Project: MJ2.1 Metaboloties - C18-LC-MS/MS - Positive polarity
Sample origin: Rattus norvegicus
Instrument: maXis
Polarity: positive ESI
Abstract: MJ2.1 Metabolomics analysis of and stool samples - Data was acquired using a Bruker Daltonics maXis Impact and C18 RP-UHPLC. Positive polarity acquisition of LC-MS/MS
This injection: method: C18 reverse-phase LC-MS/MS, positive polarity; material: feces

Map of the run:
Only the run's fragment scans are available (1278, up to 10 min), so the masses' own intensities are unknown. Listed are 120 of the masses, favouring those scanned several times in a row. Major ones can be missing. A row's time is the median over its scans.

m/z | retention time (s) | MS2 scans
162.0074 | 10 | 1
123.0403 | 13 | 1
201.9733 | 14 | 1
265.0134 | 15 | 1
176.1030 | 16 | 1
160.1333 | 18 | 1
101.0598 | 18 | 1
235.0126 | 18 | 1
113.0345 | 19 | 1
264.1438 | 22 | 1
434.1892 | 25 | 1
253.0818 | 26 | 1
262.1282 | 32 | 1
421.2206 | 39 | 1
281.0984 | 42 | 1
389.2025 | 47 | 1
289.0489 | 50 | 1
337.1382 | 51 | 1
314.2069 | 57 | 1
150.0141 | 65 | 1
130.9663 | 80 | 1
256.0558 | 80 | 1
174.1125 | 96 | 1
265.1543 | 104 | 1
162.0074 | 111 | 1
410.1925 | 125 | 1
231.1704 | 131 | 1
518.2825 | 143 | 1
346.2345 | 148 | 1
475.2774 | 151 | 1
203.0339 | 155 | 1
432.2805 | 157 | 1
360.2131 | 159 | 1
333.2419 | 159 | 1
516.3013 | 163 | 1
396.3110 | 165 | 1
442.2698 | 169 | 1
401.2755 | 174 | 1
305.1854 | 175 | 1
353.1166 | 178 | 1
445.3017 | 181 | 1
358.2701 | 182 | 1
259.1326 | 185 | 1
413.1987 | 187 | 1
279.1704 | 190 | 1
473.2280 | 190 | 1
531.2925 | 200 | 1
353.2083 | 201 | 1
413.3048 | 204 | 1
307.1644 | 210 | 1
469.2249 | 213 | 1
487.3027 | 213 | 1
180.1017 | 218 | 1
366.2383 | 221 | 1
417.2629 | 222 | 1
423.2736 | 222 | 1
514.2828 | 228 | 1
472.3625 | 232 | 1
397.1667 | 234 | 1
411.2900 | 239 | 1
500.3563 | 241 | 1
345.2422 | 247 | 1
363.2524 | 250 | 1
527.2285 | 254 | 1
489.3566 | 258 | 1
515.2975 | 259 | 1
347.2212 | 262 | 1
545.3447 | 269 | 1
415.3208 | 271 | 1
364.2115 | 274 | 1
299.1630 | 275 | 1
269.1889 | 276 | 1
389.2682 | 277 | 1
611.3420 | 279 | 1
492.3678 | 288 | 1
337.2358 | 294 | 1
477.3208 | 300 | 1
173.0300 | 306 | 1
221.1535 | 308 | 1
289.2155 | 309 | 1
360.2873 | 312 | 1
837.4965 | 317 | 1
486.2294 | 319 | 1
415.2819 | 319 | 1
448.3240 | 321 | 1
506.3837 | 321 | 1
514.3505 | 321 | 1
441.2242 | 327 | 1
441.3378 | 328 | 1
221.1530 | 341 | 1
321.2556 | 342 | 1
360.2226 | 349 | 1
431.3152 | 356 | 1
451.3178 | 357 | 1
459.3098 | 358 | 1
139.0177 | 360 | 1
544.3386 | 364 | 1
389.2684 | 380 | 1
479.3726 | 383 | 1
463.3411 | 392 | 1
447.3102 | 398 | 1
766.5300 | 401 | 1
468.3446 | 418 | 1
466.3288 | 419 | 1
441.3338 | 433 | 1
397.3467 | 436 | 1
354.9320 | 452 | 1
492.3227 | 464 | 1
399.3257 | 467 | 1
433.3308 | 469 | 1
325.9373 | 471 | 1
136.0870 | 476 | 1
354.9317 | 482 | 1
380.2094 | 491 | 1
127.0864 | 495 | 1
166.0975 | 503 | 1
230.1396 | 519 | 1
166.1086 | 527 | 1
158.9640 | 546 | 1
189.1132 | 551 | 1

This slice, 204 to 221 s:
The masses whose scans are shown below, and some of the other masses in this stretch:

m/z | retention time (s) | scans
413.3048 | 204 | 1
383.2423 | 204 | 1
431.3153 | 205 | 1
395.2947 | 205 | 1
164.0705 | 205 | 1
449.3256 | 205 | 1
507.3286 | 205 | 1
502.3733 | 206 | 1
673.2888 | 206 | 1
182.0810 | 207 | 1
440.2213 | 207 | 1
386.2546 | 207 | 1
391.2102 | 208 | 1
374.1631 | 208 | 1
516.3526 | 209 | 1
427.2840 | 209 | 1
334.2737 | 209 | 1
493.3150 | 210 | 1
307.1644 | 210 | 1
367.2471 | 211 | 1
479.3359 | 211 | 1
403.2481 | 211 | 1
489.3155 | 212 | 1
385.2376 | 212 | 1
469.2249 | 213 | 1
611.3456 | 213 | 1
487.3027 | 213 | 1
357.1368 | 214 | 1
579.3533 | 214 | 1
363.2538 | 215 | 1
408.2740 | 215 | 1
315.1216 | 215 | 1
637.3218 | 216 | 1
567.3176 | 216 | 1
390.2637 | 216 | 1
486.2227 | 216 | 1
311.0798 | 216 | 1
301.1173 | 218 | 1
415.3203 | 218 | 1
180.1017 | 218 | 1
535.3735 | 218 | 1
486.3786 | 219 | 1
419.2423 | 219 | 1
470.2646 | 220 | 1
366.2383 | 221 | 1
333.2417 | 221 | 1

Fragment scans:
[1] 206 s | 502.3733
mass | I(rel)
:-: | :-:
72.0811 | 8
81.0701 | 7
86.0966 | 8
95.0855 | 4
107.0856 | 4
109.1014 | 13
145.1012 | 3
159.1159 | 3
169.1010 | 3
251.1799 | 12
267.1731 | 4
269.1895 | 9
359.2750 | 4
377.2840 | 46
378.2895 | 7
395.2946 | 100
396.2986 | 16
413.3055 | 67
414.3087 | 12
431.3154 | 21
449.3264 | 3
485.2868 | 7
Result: Likely formula C27H48O7 ([M+NH4]+, ion C27H52NO7+).

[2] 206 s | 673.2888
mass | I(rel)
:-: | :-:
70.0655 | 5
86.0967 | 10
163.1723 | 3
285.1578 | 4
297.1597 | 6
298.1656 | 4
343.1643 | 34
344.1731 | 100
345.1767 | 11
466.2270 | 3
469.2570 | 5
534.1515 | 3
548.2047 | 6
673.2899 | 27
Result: Small ions: 86.0967 C5H12N+, 70.0655 C4H8N+. No formula scored well. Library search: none.

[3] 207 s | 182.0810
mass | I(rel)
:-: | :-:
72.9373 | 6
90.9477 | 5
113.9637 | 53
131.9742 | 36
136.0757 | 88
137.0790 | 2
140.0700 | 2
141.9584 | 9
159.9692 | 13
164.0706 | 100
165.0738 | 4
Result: Likely formula C9H11NO3 ([M+H]+, ion C9H12NO3+). Estimated probability 0.90.
Assigned peaks: 136.0757 C8H10NO+ (loss of CH2O2); 164.0706 C9H10NO2+ (loss of H2O)

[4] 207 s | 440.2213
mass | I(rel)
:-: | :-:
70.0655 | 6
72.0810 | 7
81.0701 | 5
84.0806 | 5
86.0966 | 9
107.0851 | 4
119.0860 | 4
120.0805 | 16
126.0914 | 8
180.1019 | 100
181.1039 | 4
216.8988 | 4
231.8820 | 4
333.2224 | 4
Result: Tentative composition C21H34N3O5S+. Estimated probability 0.54.
Assigned peaks: 70.0655 C4H8N+; 72.0810 C4H10N+; 81.0701 C6H9+; 84.0806 C5H10N+; 86.0966 C5H12N+; 119.0860 C9H11+; 120.0805 C8H10N+; 126.0914 C7H12NO+; 180.1019 C10H14NO2+

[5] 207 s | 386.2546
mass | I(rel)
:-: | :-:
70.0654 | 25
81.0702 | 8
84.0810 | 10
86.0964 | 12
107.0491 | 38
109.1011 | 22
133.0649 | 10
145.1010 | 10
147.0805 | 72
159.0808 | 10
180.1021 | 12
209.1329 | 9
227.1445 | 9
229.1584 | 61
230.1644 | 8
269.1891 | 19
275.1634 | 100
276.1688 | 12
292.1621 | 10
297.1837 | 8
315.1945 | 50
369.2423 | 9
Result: Tentative composition C20H36NO6+. Another ion of the same compound would help confirm this. Estimated probability 0.82.
Assigned peaks: 81.0702 C6H9+; 107.0491 C7H7O+; 109.1011 C8H13+; 133.0649 C9H9O+; 145.1010 C11H13+; 147.0805 C10H11O+; 159.0808 C11H11O+; 180.1021 C10H14NO2+; 209.1329 C16H17+; 269.1891 C19H25O+; 275.1634 C17H23O3+; 297.1837 C20H25O2+; 315.1945 C20H27O3+

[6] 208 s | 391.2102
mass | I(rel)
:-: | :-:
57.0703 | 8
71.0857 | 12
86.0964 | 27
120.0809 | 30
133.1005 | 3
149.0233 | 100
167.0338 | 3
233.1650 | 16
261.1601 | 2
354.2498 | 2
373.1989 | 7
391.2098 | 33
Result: Small ions: 120.0809 C8H10N+, 86.0964 C5H12N+, 71.0857 C5H11+, 57.0703 C4H9+. Possible markers: 120.0809 (phenylalanine immonium), 86.0964 (leucine or isoleucine immonium). No formula scored well. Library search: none.

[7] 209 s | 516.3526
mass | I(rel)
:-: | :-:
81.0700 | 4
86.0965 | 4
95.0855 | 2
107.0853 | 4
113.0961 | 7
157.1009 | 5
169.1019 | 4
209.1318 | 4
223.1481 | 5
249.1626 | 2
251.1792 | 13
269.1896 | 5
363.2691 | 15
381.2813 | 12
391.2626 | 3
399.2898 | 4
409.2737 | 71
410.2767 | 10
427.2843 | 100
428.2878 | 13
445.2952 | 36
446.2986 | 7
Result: Likely formula C27H46O8 ([M+NH4]+, ion C27H50NO8+). Estimated probability 0.88. Likely class: Steroids and steroid derivatives.
Assigned peaks: 113.0961 C7H13O+; 157.1009 C12H13+; 223.1481 C17H19+; 251.1792 C19H23+; 269.1896 C19H25O+; 399.2898 C26H39O3+; 427.2843 C27H39O4+; 445.2952 C27H41O5+

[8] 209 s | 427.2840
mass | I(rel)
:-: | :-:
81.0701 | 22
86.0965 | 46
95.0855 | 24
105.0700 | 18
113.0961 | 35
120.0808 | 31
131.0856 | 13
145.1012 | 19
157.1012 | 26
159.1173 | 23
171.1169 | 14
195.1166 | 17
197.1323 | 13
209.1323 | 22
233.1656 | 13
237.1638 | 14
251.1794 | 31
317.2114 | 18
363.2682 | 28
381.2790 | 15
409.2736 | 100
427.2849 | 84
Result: Losses from the precursor: H2O to 409.2736, CH2O2 to 381.2790, CH2O2 + H2O to 363.2682. Small ions: 171.1169 C13H15+, 159.1173 C12H15+, 157.1012 C12H13+, 145.1012 C11H13+, 131.0856 C10H11+, 120.0808 C8H10N+, 113.0961 C7H13O+, 105.0700 C8H9+, 95.0855 C7H11+, 86.0965 C5H12N+, 81.0701 C6H9+. Possible markers: 120.0808 (phenylalanine immonium), 86.0965 (leucine or isoleucine immonium). No formula scored well. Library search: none.

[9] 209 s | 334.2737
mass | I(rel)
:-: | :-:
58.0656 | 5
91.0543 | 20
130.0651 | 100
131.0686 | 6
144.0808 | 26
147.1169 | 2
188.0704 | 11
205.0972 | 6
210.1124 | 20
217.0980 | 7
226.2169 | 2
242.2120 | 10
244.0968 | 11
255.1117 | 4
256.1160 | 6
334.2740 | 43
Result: Likely formula C21H36NO2 ([M]+, ion C21H36NO2+). Estimated probability 0.87.
Chance of each structure for C21H36NO2 [M]+: C[N+](C)(CCCCCCCCCCCC(=O)O)Cc1ccccc1 (in silico), p=20%; other, p=80%
Assigned peaks: 58.0656 C3H8N+; 91.0543 C7H7+; 130.0651 C9H8N+; 144.0808 C10H10N+; 242.2120 C14H28NO2+ (loss of C7H8); 334.2740 C21H36NO2+ (precursor)

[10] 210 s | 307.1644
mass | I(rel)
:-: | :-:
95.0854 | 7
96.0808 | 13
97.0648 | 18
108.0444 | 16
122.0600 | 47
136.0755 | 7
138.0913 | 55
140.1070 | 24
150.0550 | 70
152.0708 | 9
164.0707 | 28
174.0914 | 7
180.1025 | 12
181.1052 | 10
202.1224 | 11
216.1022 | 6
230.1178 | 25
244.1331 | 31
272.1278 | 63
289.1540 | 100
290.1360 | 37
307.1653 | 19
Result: Ion formula C16H23N2O4+; adduct and structure open. Estimated probability 0.98.
Assigned peaks: 95.0854 C7H11+; 96.0808 C6H10N+; 97.0648 C6H9O+; 108.0444 C6H6NO+; 122.0600 C7H8NO+; 136.0755 C8H10NO+; 138.0913 C8H12NO+; 140.1070 C8H14NO+; 150.0550 C8H8NO2+; 152.0708 C8H10NO2+; 164.0707 C9H10NO2+; 174.0914 C11H12NO+; 180.1025 C10H14NO2+; 202.1224 C13H16NO+; 216.1022 C13H14NO2+ (loss of C3H9NO2); 230.1178 C14H16NO2+ (loss of C2H7NO2); 244.1331 C15H18NO2+ (loss of CH5NO2); 272.1278 C16H18NO3+ (loss of H2O + NH3); 289.1540 C16H21N2O3+ (loss of H2O); 307.1653 C16H23N2O4+ (precursor)

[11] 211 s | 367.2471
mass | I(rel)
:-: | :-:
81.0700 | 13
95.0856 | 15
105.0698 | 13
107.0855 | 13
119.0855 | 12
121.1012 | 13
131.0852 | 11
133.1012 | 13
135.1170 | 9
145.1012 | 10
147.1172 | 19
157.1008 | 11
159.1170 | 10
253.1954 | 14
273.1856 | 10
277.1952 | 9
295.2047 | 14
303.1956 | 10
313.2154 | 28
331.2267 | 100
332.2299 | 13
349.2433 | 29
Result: Likely formula C21H34O5 ([M+H]+, ion C21H35O5+). Estimated probability 0.96.
Chance of each structure for C21H34O5 [M+H]+: Cortolone, CC12CCC(O)CC1CCC1C2C(=O)CC2(C)C1CCC2(O)C(O)CO, p=19%; CC12CC(=O)C3C(CCC4C(O)C(O)CCC43C)C1CCC2C(O)CO (in silico), p=3%; other, p=78%
Assigned peaks: 81.0700 C6H9+; 95.0856 C7H11+; 105.0698 C8H9+; 107.0855 C8H11+; 119.0855 C9H11+; 121.1012 C9H13+; 131.0852 C10H11+; 133.1012 C10H13+; 135.1170 C10H15+; 145.1012 C11H13+; 147.1172 C11H15+; 157.1008 C12H13+; 159.1170 C12H15+; 253.1954 C19H25+; 273.1856 C18H25O2+; 277.1952 C21H25+; 295.2047 C21H27O+; 303.1956 C19H27O3+; 313.2154 C21H29O2+ (loss of 3 H2O); 331.2267 C21H31O3+ (loss of 2 H2O)

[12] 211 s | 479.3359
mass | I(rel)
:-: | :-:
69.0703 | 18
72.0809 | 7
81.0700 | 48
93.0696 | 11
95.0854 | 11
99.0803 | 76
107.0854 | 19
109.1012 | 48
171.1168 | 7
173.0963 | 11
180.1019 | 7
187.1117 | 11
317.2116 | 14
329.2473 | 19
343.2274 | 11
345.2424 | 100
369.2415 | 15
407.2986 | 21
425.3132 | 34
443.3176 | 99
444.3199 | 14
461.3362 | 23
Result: Ion formula C28H47O6+; adduct and structure open. Estimated probability 0.99.
Assigned peaks: 69.0703 C5H9+; 81.0700 C6H9+; 93.0696 C7H9+; 95.0854 C7H11+; 99.0803 C6H11O+; 107.0854 C8H11+; 109.1012 C8H13+; 171.1168 C13H15+; 173.0963 C12H13O+; 187.1117 C13H15O+; 317.2116 C20H29O3+; 329.2473 C22H33O2+; 345.2424 C22H33O3+

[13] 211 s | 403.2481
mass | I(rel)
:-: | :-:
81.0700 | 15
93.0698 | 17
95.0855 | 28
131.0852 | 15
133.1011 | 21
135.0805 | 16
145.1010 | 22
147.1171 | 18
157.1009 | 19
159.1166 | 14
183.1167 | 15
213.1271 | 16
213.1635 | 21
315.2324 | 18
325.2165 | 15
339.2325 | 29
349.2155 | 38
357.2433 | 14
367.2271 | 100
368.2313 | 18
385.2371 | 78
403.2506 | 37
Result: Ion formula C24H35O5+; adduct and structure open. Estimated probability 1.00. Likely class: Steroids and steroid derivatives.
Assigned peaks: 81.0700 C6H9+; 93.0698 C7H9+; 95.0855 C7H11+; 131.0852 C10H11+; 133.1011 C10H13+; 135.0805 C9H11O+; 145.1010 C11H13+; 147.1171 C11H15+; 157.1009 C12H13+; 159.1166 C12H15+; 183.1167 C14H15+; 213.1271 C15H17O+; 213.1635 C16H21+; 315.2324 C21H31O2+ (loss of C3H4O3); 325.2165 C22H29O2+ (loss of C2H6O3); 339.2325 C23H31O2+ (loss of CH2O2 + H2O); 349.2155 C24H29O2+ (loss of 3 H2O); 357.2433 C23H33O3+ (loss of CH2O2); 367.2271 C24H31O3+ (loss of 2 H2O); 385.2371 C24H33O4+ (loss of H2O); 403.2506 C24H35O5+ (precursor)

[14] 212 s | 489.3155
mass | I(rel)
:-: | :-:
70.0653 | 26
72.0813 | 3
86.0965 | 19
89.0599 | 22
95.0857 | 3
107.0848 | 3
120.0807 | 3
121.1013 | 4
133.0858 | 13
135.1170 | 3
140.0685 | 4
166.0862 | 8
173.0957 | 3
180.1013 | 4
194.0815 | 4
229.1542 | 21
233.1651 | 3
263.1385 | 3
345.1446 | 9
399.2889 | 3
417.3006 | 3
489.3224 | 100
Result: Small ions: 135.1170 C10H15+, 133.0858 C6H13O3+, 121.1013 C9H13+, 120.0807 C8H10N+, 95.0857 C7H11+, 89.0599 C4H9O2+, 86.0965 C5H12N+, 72.0813 C4H10N+, 70.0653 C4H8N+. Possible markers: 133.0858 (polyethylene glycol unit), 89.0599 (polyethylene glycol unit), 86.0965 (leucine or isoleucine immonium). No formula scored well. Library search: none.

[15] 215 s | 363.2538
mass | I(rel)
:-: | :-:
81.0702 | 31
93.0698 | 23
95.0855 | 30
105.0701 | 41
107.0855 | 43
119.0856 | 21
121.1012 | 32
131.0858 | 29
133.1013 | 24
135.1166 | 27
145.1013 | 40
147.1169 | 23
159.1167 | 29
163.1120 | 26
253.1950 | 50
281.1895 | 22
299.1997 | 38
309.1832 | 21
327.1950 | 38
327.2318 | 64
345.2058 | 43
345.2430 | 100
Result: Ion formula C22H35O4+; adduct and structure open. Estimated probability 1.00. Likely class: Steroids and steroid derivatives.
Chance of each structure for C22H34O4 [M+H]+: CC1C(=O)OC2CC3C4CCC5CC(O)C(O)CC5(C)C4CCC3(C)C21, p=6%; CC(C(=O)O)C1CCC2C3CCC4CC(O)CCC4(C)C3C(=O)CC12C, p=4%; other, p=90%
Assigned peaks: 81.0702 C6H9+; 93.0698 C7H9+; 95.0855 C7H11+; 105.0701 C8H9+; 107.0855 C8H11+; 119.0856 C9H11+; 121.1012 C9H13+; 131.0858 C10H11+; 133.1013 C10H13+; 135.1166 C10H15+; 145.1013 C11H13+; 147.1169 C11H15+; 159.1167 C12H15+; 163.1120 C11H15O+; 253.1950 C19H25+; 281.1895 C20H25O+; 299.1997 C20H27O2+; 327.2318 C22H31O2+ (loss of 2 H2O); 345.2430 C22H33O3+ (loss of H2O)

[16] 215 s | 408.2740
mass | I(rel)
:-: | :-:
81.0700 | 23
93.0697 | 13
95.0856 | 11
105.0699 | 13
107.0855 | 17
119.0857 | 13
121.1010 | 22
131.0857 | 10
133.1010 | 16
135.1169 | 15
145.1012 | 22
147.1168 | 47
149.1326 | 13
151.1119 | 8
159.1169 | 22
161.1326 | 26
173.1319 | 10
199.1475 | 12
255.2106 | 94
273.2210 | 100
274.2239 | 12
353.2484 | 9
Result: Tentative composition C23H38NO5+. Estimated probability 0.78.
Assigned peaks: 81.0700 C6H9+; 93.0697 C7H9+; 95.0856 C7H11+; 105.0699 C8H9+; 107.0855 C8H11+; 119.0857 C9H11+; 121.1010 C9H13+; 131.0857 C10H11+; 133.1010 C10H13+; 135.1169 C10H15+; 145.1012 C11H13+; 147.1168 C11H15+; 149.1326 C11H17+; 151.1119 C10H15O+; 159.1169 C12H15+; 161.1326 C12H17+; 173.1319 C13H17+; 199.1475 C15H19+; 255.2106 C19H27+; 273.2210 C19H29O+

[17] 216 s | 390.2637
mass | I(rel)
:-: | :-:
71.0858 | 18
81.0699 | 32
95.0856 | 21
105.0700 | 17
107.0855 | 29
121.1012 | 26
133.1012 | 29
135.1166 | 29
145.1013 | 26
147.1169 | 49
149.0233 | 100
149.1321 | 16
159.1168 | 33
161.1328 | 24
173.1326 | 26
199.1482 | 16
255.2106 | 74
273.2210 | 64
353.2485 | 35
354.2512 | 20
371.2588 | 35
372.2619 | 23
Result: Ion formula C23H36NO4+; adduct and structure open. Estimated probability 0.99.
Assigned peaks: 71.0858 C5H11+; 81.0699 C6H9+; 95.0856 C7H11+; 105.0700 C8H9+; 107.0855 C8H11+; 121.1012 C9H13+; 133.1012 C10H13+; 135.1166 C10H15+; 145.1013 C11H13+; 147.1169 C11H15+; 149.0233 C8H5O3+; 149.1321 C11H17+; 159.1168 C12H15+; 161.1328 C12H17+; 173.1326 C13H17+; 199.1482 C15H19+; 255.2106 C19H27+; 273.2210 C19H29O+

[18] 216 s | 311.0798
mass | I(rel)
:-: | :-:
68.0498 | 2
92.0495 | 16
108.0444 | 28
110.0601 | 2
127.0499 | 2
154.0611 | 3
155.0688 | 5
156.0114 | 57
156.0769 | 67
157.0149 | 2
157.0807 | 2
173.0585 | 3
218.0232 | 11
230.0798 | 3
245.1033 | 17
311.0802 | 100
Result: C12H14N4O4S, seen as [M+H]+. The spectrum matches Sulfadimethoxine, COc1cc(NS(=O)(=O)c2ccc(N)cc2)nc(OC)n1 (MSI level 2). Alternative with the same formula: Sulfadoxine (COc1ncnc(NS(=O)(=O)c2ccc(N)cc2)c1OC).
Assigned peaks: 92.0495 C6H6N+; 108.0444 C6H6NO+; 110.0601 C6H8NO+; 127.0499 C5H7N2O2+; 154.0611 C6H8N3O2+; 156.0114 C6H6NO2S+; 156.0769 C6H10N3O2+; 218.0232 C6H8N3O4S+ (loss of C6H7N); 245.1033 C12H13N4O2+ (loss of H2O2S); 311.0802 C12H15N4O4S+ (precursor)

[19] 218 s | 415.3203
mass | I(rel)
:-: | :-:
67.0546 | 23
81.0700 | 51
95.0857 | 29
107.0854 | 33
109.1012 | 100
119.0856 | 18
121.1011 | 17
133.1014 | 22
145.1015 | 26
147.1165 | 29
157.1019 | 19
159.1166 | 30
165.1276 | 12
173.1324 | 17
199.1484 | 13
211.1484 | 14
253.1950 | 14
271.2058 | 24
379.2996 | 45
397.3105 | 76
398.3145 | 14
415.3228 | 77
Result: Level 3: related to the [M+H-H2O]+ ion of cholestan-6-oxo-3,5-diol (LMST01010126), CC(C)CCCC(C)C1CCC2C3CC(=O)C4(O)CC(O)CCC4(C)C3CCC12C, with +O -H2 (+13.9793 Da). 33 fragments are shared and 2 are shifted. Ion formula C27H43O3+. The link is tentative.
Assigned peaks: 67.0546 C5H7+; 81.0700 C6H9+; 95.0857 C7H11+; 107.0854 C8H11+; 109.1012 C8H13+; 119.0856 C9H11+; 121.1011 C9H13+; 133.1014 C10H13+; 145.1015 C11H13+; 147.1165 C11H15+; 157.1019 C12H13+; 159.1166 C12H15+; 173.1324 C13H17+; 199.1484 C15H19+; 211.1484 C16H19+; 253.1950 C19H25+; 379.2996 C27H39O+ (loss of 2 H2O); 397.3105 C27H41O2+ (loss of H2O); 415.3228 C27H43O3+ (precursor)

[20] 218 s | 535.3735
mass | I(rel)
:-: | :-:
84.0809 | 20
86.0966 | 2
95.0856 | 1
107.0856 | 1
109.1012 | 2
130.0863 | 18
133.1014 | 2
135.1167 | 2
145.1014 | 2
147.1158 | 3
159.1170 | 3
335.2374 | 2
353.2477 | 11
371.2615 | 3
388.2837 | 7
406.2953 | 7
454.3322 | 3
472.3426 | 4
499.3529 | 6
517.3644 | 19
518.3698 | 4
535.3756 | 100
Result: Likely formula C30H50N2O6 ([M+H]+, ion C30H51N2O6+). A better scan would help confirm this. Estimated probability 0.73.
Assigned peaks: 84.0809 C5H10N+; 86.0966 C5H12N+; 95.0856 C7H11+; 107.0856 C8H11+; 109.1012 C8H13+; 130.0863 C6H12NO2+; 133.1014 C10H13+; 135.1167 C10H15+; 145.1014 C11H13+; 159.1170 C12H15+; 371.2615 C27H33N+•; 388.2837 C24H38NO3+; 406.2953 C24H40NO4+; 454.3322 C29H44NO3+; 472.3426 C29H46NO4+ (loss of CH5NO2); 499.3529 C30H47N2O4+ (loss of 2 H2O); 517.3644 C30H49N2O5+ (loss of H2O); 535.3756 C30H51N2O6+ (precursor)

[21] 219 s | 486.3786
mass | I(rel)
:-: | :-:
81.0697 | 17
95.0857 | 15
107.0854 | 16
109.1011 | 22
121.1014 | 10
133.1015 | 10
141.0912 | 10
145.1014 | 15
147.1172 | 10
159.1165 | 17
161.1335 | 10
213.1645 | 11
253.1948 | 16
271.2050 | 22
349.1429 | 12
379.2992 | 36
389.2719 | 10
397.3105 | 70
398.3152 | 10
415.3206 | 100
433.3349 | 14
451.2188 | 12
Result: Likely formula C27H48O6 ([M+NH4]+, ion C27H52NO6+). Estimated probability 0.94. Likely class: Steroids and steroid derivatives.
Assigned peaks: 81.0697 C6H9+; 95.0857 C7H11+; 107.0854 C8H11+; 109.1011 C8H13+; 121.1014 C9H13+; 133.1015 C10H13+; 141.0912 C8H13O2+; 145.1014 C11H13+; 147.1172 C11H15+; 159.1165 C12H15+; 161.1335 C12H17+; 213.1645 C16H21+; 253.1948 C19H25+; 397.3105 C27H41O2+; 415.3206 C27H43O3+

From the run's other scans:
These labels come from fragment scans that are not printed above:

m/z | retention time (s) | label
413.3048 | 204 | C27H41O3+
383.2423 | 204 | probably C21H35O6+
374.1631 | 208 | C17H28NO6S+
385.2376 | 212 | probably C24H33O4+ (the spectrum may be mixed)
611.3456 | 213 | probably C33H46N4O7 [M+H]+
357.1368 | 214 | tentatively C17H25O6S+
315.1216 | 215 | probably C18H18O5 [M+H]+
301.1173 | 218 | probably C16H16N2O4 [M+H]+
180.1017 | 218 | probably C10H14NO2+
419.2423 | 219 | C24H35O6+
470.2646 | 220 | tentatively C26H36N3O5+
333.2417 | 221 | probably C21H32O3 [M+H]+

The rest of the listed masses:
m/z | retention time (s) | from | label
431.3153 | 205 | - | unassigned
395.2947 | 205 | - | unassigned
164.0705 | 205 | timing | probably [M+H-H2O]+ of the molecule that gives 182.0810 (C9H11NO3)
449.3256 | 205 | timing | probably [M+H-2H2O]+ of the molecule that gives 502.3733 (C27H48O7)
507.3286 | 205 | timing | probably [M+Na]+ of the molecule that gives 502.3733 (C27H48O7)
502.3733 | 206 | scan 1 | probably C27H48O7 [M+NH4]+
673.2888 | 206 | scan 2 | unassigned
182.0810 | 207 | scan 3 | probably C9H11NO3 [M+H]+
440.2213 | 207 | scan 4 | tentatively C21H34N3O5S+
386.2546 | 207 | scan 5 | tentatively C20H36NO6+
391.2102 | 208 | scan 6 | unassigned
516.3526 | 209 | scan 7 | probably C27H46O8 [M+NH4]+
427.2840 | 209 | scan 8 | unassigned
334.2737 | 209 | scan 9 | probably C21H36NO2 [M]+
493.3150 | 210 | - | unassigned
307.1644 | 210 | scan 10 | C16H23N2O4+
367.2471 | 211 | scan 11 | probably C21H34O5 [M+H]+
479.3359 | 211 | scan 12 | C28H47O6+
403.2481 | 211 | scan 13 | C24H35O5+
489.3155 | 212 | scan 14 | unassigned
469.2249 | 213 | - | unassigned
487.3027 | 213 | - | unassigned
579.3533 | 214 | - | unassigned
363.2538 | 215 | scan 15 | C22H35O4+
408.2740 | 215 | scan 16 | tentatively C23H38NO5+
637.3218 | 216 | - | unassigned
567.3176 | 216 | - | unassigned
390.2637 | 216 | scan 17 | C23H36NO4+
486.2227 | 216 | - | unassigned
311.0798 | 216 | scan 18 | putatively Sulfadimethoxine or an isomer, C12H14N4O4S [M+H]+, often an added standard
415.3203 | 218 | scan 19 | C27H43O3+
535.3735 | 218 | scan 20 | probably C30H50N2O6 [M+H]+
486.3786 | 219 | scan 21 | probably C27H48O6 [M+NH4]+
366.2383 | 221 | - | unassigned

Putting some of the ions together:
- At 206 s, 3 masses probably come from one molecule, C27H48O7: 502.3733 [M+NH4]+, 507.3286 [M+Na]+ and 449.3256 [M+H-2H2O]+.
- At 207 s, 2 masses probably come from one molecule, C9H11NO3: 182.0810 [M+H]+ and 164.0705 [M+H-H2O]+.